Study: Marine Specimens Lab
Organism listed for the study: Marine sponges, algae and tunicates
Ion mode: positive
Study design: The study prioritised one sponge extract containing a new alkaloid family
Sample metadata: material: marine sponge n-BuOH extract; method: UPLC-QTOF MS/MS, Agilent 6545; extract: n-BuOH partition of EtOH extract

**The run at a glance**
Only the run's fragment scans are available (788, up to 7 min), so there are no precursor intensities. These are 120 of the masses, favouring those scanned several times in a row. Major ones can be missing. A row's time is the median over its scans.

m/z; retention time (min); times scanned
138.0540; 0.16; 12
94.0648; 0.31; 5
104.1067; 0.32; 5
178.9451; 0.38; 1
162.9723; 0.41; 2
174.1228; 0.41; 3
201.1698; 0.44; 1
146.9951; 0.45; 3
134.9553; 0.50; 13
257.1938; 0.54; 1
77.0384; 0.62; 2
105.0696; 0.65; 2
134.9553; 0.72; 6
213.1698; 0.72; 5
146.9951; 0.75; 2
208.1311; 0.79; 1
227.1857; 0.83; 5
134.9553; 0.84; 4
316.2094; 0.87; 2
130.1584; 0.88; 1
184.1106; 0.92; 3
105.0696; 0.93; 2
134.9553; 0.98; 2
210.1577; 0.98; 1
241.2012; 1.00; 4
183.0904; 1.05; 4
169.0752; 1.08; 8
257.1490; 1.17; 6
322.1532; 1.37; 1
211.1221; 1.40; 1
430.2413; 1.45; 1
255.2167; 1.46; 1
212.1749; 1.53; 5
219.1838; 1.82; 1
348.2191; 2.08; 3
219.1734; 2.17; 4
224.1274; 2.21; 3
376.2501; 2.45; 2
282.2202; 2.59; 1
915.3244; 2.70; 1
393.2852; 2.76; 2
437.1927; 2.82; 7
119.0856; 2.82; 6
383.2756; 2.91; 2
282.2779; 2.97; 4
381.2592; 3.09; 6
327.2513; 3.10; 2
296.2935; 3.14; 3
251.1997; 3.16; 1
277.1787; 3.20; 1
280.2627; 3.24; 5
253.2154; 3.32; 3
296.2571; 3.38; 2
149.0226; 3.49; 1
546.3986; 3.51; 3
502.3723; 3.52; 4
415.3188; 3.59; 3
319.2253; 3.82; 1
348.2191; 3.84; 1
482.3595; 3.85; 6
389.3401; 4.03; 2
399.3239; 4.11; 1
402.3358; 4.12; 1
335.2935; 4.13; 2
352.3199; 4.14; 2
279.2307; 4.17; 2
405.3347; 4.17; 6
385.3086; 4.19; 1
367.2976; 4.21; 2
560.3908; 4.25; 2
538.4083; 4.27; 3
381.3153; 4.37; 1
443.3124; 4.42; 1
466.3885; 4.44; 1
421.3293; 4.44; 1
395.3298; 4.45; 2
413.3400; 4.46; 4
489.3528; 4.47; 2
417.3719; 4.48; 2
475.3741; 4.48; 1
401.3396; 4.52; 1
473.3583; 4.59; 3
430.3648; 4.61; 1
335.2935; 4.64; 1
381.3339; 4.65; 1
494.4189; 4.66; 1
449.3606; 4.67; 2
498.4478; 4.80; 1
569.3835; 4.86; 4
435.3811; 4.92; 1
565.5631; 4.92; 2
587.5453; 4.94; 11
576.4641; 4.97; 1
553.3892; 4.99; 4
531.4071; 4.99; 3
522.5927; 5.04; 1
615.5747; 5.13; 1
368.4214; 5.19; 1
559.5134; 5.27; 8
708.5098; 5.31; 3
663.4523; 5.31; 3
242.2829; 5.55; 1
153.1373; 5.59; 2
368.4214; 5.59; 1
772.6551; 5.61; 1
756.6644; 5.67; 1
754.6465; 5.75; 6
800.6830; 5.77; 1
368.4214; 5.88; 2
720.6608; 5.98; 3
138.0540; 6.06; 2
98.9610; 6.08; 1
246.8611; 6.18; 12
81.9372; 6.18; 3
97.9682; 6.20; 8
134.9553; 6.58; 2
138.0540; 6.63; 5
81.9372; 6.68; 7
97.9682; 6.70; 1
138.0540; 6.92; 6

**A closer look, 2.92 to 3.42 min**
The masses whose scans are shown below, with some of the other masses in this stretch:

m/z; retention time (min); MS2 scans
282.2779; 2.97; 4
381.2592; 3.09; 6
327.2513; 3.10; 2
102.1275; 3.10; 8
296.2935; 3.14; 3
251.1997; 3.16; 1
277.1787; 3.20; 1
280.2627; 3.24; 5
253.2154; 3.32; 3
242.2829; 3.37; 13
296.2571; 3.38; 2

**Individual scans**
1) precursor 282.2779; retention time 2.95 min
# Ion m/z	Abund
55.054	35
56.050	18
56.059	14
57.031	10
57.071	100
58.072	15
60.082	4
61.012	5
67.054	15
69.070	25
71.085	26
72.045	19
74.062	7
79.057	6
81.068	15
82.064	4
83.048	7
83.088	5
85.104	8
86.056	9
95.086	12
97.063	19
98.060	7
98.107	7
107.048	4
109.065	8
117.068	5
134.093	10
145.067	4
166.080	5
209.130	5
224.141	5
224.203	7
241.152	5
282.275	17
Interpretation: Ion formula C18H36NO+; adduct and structure open. (p = 0.98).
Fragment ions:
m/z 55.054 C4H7+
m/z 56.050 C3H6N+
m/z 57.071 C4H9+
m/z 67.054 C5H7+
m/z 69.070 C5H9+
m/z 71.085 C5H11+
m/z 72.045 C3H6NO+
m/z 81.068 C6H9+
m/z 83.048 C5H7O+
m/z 95.086 C7H11+
m/z 97.063 C6H9O+
m/z 98.060 C5H8NO+
m/z 109.065 C7H9O+

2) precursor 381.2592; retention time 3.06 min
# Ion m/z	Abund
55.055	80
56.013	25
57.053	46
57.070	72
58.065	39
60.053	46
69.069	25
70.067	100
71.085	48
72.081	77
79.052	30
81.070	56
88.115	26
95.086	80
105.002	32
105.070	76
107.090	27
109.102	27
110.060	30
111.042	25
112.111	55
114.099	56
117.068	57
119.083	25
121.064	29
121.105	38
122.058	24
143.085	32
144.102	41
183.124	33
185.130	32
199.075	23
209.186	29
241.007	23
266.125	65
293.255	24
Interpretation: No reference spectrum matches. Formula: undetermined. By mass alone: 112.111 C7H14N+, 109.102 C8H13+, 105.070 C8H9+, 95.086 C7H11+, 81.070 C6H9+, 72.081 C4H10N+, 71.085 C5H11+, 69.069 C5H9+, 58.065 C3H8N+, 57.070 C4H9+, 56.013 C2H2NO+, 55.055 C4H7+.

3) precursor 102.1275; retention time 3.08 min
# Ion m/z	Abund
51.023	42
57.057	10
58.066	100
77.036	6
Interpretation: Likely formula C6H15N ([M+H]+, ion C6H16N+). (p = 0.97). Likely class: Organonitrogen compounds.
Ranked candidates for C6H15N [M+H]+:
0.38 Triethylamine, CCN(CC)CC
0.11 1,3-Dimethylbutylamine, CC(C)CC(C)N
0.10 Dipropylamine, CCCNCCC
0.07 N,N-dimethylbutylamine, CCCCN(C)C
0.34 something else
Fragment ions:
m/z 58.066 C3H8N+ (loss of C3H8)

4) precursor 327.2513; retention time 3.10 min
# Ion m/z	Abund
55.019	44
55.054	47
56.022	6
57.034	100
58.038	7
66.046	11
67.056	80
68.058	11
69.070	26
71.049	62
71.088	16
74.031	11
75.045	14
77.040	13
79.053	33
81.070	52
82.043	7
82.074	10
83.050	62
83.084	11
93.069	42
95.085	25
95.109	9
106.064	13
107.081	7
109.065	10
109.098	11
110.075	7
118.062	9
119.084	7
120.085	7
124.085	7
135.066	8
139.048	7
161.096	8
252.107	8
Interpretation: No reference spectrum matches. Formula: undetermined. By mass alone: 83.084 C6H11+, 83.050 C5H7O+, 81.070 C6H9+, 75.045 C3H7O2+, 69.070 C5H9+, 57.034 C3H5O+, 55.054 C4H7+, 55.019 C3H3O+.

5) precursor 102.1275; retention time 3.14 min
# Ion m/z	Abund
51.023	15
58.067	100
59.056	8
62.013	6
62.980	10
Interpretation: Likely formula C6H15N ([M+H]+, ion C6H16N+). (p = 0.98). Likely class: Organonitrogen compounds.
Ranked candidates for C6H15N [M+H]+:
0.44 Triethylamine, CCN(CC)CC
0.08 Dipropylamine, CCCNCCC
0.08 1,3-Dimethylbutylamine, CC(C)CC(C)N
0.06 N,N-dimethylbutylamine, CCCCN(C)C
0.34 something else
Fragment ions:
m/z 58.067 C3H8N+ (loss of C3H8)

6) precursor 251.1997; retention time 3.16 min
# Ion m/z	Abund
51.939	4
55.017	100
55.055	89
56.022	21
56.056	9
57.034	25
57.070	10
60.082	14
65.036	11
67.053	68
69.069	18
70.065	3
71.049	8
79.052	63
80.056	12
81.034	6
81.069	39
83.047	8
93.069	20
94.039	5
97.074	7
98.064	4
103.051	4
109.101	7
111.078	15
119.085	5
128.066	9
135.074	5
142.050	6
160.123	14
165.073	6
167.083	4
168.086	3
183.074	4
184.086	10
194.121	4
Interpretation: Ion formula C16H27O2+; adduct and structure open. (p = 0.99).
Fragment ions:
m/z 55.017 C3H3O+
m/z 55.055 C4H7+
m/z 57.034 C3H5O+
m/z 57.070 C4H9+
m/z 67.053 C5H7+
m/z 69.069 C5H9+
m/z 71.049 C4H7O+
m/z 81.034 C5H5O+
m/z 81.069 C6H9+
m/z 93.069 C7H9+
m/z 109.101 C8H13+
m/z 119.085 C9H11+

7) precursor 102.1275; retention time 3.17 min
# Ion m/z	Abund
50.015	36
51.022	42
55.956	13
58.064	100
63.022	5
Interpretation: Likely formula C6H15N ([M+H]+, ion C6H16N+). (p = 0.95). Likely class: Organonitrogen compounds.
Ranked candidates for C6H15N [M+H]+:
0.38 Triethylamine, CCN(CC)CC
0.10 1,3-Dimethylbutylamine, CC(C)CC(C)N
0.07 N,N-dimethylbutylamine, CCCCN(C)C
0.45 something else
Fragment ions:
m/z 58.064 C3H8N+ (loss of C3H8)

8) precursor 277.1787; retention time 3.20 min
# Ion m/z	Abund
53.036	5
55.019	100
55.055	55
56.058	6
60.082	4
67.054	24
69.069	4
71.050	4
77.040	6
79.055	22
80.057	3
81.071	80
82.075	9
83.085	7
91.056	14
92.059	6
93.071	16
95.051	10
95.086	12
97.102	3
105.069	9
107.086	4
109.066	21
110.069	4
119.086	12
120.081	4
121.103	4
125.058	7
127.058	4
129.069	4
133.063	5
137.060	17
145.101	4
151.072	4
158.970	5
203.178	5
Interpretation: Ion formula C17H25O3+; adduct and structure open. (p = 0.95).
Fragment ions:
m/z 55.019 C3H3O+
m/z 55.055 C4H7+
m/z 67.054 C5H7+
m/z 79.055 C6H7+
m/z 81.071 C6H9+
m/z 83.085 C6H11+
m/z 93.071 C7H9+
m/z 95.086 C7H11+
m/z 105.069 C8H9+
m/z 107.086 C8H11+
m/z 109.066 C7H9O+
m/z 119.086 C9H11+
m/z 129.069 C10H9+
m/z 133.063 C9H9O+
m/z 137.060 C8H9O2+
m/z 203.178 C15H23+ (loss of C2H2O3)

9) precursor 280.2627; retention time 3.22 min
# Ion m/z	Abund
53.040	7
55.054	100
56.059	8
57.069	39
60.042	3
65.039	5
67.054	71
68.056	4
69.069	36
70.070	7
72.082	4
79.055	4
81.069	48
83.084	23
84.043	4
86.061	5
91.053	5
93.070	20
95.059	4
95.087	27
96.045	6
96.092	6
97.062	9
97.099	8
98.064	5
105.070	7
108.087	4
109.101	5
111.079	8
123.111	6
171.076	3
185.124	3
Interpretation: Ion formula C18H34NO+; adduct and structure open. (p = 1.00).
Fragment ions:
m/z 53.040 C4H5+
m/z 55.054 C4H7+
m/z 57.069 C4H9+
m/z 65.039 C5H5+
m/z 67.054 C5H7+
m/z 69.069 C5H9+
m/z 72.082 C4H10N+
m/z 79.055 C6H7+
m/z 81.069 C6H9+
m/z 86.061 C4H8NO+
m/z 91.053 C7H7+
m/z 93.070 C7H9+
m/z 95.087 C7H11+
m/z 96.045 C5H6NO+
m/z 105.070 C8H9+
m/z 109.101 C8H13+
m/z 111.079 C7H11O+

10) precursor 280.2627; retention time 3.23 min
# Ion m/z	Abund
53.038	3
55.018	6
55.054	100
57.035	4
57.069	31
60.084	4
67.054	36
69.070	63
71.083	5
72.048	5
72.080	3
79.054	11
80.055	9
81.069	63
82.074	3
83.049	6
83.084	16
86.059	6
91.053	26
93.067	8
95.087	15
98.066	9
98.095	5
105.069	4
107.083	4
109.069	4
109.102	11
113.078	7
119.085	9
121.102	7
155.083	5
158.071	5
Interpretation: Ion formula C18H34NO+; adduct and structure open. (p = 1.00).
Fragment ions:
m/z 55.018 C3H3O+
m/z 55.054 C4H7+
m/z 57.035 C3H5O+
m/z 57.069 C4H9+
m/z 67.054 C5H7+
m/z 69.070 C5H9+
m/z 79.054 C6H7+
m/z 81.069 C6H9+
m/z 83.049 C5H7O+
m/z 83.084 C6H11+
m/z 86.059 C4H8NO+
m/z 91.053 C7H7+
m/z 98.095 C6H12N+
m/z 109.102 C8H13+
m/z 119.085 C9H11+
m/z 121.102 C9H13+

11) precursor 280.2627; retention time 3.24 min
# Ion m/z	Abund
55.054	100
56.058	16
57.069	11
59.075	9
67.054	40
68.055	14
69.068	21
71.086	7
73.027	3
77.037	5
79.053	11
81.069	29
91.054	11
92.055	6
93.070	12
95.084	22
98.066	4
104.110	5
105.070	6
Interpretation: Ion formula C18H34NO+; adduct and structure open. (p = 1.00).
Fragment ions:
m/z 55.054 C4H7+
m/z 57.069 C4H9+
m/z 67.054 C5H7+
m/z 71.086 C5H11+
m/z 77.037 C6H5+
m/z 79.053 C6H7+
m/z 81.069 C6H9+
m/z 91.054 C7H7+
m/z 93.070 C7H9+
m/z 95.084 C7H11+
m/z 105.070 C8H9+

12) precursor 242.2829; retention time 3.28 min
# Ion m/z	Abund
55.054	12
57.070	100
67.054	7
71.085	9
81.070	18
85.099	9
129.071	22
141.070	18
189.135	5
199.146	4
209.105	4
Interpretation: Ion formula C16H36N+; adduct and structure open. (p = 0.99). Likely class: Organonitrogen compounds.
Fragment ions:
m/z 55.054 C4H7+
m/z 57.070 C4H9+
m/z 71.085 C5H11+

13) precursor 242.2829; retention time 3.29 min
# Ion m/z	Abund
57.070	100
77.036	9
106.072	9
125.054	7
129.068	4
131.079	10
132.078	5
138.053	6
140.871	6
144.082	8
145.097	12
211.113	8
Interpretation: Ion formula C16H36N+; adduct and structure open. (p = 0.95). Likely class: Organonitrogen compounds.
Fragment ions:
m/z 57.070 C4H9+

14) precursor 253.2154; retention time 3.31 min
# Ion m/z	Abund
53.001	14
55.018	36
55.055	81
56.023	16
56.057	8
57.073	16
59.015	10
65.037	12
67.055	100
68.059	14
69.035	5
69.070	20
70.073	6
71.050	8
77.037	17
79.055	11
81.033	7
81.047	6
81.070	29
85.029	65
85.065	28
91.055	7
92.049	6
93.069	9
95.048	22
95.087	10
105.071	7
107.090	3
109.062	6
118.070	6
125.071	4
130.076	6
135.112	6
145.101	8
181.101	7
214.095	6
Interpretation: Likely formula C16H28O2 ([M+H]+, ion C16H29O2+). (p = 0.79).
Fragment ions:
m/z 53.001 C3HO+
m/z 55.018 C3H3O+
m/z 55.055 C4H7+
m/z 67.055 C5H7+
m/z 69.070 C5H9+
m/z 71.050 C4H7O+
m/z 77.037 C6H5+
m/z 79.055 C6H7+
m/z 81.033 C5H5O+
m/z 81.070 C6H9+
m/z 85.029 C4H5O2+
m/z 85.065 C5H9O+
m/z 91.055 C7H7+
m/z 93.069 C7H9+
m/z 95.048 C6H7O+
m/z 105.071 C8H9+

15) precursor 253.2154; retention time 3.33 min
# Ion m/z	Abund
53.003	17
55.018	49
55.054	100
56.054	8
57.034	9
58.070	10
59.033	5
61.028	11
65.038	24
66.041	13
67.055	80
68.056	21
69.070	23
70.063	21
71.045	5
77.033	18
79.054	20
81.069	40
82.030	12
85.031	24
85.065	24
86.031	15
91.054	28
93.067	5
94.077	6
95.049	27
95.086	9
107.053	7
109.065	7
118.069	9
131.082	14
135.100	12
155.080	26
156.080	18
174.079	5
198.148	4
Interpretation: Ion formula C16H29O2+; adduct and structure open. (p = 0.95).
Fragment ions:
m/z 53.003 C3HO+
m/z 55.018 C3H3O+
m/z 55.054 C4H7+
m/z 57.034 C3H5O+
m/z 61.028 C2H5O2+
m/z 65.038 C5H5+
m/z 67.055 C5H7+
m/z 69.070 C5H9+
m/z 79.054 C6H7+
m/z 81.069 C6H9+
m/z 85.065 C5H9O+
m/z 91.054 C7H7+
m/z 95.049 C6H7O+
m/z 95.086 C7H11+
m/z 109.065 C7H9O+

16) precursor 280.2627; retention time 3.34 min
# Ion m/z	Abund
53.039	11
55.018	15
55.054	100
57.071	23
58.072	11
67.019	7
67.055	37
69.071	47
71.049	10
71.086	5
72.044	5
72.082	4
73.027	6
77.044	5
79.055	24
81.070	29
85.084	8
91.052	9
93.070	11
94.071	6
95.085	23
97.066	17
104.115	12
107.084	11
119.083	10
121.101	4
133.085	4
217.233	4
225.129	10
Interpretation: Ion formula C18H34NO+; adduct and structure open. (p = 1.00).
Fragment ions:
m/z 53.039 C4H5+
m/z 55.018 C3H3O+
m/z 55.054 C4H7+
m/z 57.071 C4H9+
m/z 67.019 C4H3O+
m/z 67.055 C5H7+
m/z 69.071 C5H9+
m/z 71.049 C4H7O+
m/z 71.086 C5H11+
m/z 72.044 C3H6NO+
m/z 79.055 C6H7+
m/z 81.070 C6H9+
m/z 93.070 C7H9+
m/z 95.085 C7H11+
m/z 97.066 C6H9O+

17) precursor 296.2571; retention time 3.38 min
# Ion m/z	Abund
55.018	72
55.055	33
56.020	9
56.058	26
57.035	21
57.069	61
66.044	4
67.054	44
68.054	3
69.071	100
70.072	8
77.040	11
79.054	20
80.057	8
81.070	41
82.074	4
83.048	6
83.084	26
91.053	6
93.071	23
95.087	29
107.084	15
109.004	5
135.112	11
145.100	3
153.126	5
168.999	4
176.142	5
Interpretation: Ion formula C18H34NO2+; adduct and structure open. (p = 0.99).
Fragment ions:
m/z 55.018 C3H3O+
m/z 55.055 C4H7+
m/z 57.069 C4H9+
m/z 67.054 C5H7+
m/z 69.071 C5H9+
m/z 77.040 C6H5+
m/z 79.054 C6H7+
m/z 81.070 C6H9+
m/z 83.048 C5H7O+
m/z 83.084 C6H11+
m/z 91.053 C7H7+
m/z 93.071 C7H9+
m/z 153.126 C10H17O+

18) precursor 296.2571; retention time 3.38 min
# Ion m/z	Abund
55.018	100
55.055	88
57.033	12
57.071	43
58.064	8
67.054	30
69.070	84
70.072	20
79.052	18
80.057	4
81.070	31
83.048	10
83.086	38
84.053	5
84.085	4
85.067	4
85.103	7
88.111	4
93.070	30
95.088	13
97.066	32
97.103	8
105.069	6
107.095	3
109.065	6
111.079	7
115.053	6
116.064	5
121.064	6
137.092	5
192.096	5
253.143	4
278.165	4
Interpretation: Ion formula C18H34NO2+; adduct and structure open. (p = 0.99).
Fragment ions:
m/z 55.018 C3H3O+
m/z 55.055 C4H7+
m/z 57.033 C3H5O+
m/z 57.071 C4H9+
m/z 58.064 C3H8N+
m/z 67.054 C5H7+
m/z 69.070 C5H9+
m/z 81.070 C6H9+
m/z 83.048 C5H7O+
m/z 83.086 C6H11+
m/z 93.070 C7H9+
m/z 97.066 C6H9O+
m/z 105.069 C8H9+
m/z 109.065 C7H9O+
m/z 115.053 C9H7+
m/z 121.064 C8H9O+

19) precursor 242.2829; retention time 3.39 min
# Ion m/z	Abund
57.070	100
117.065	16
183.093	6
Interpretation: Ion formula C16H36N+; adduct and structure open. (p = 1.00). Likely class: Organonitrogen compounds.
Fragment ions:
m/z 57.070 C4H9+

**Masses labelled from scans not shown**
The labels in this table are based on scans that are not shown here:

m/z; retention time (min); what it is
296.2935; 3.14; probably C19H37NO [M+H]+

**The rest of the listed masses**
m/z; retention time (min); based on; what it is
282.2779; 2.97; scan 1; C18H36NO+
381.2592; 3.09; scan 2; unknown
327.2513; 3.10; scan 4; unknown
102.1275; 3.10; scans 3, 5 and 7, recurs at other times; probably C6H15N [M+H]+ (perhaps background, or a peak's tail)
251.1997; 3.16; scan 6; C16H27O2+
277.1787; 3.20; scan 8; C17H25O3+
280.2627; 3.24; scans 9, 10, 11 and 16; C18H34NO+
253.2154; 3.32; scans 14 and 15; probably C16H28O2 [M+H]+
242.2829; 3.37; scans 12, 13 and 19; C16H36N+
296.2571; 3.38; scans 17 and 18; C18H34NO2+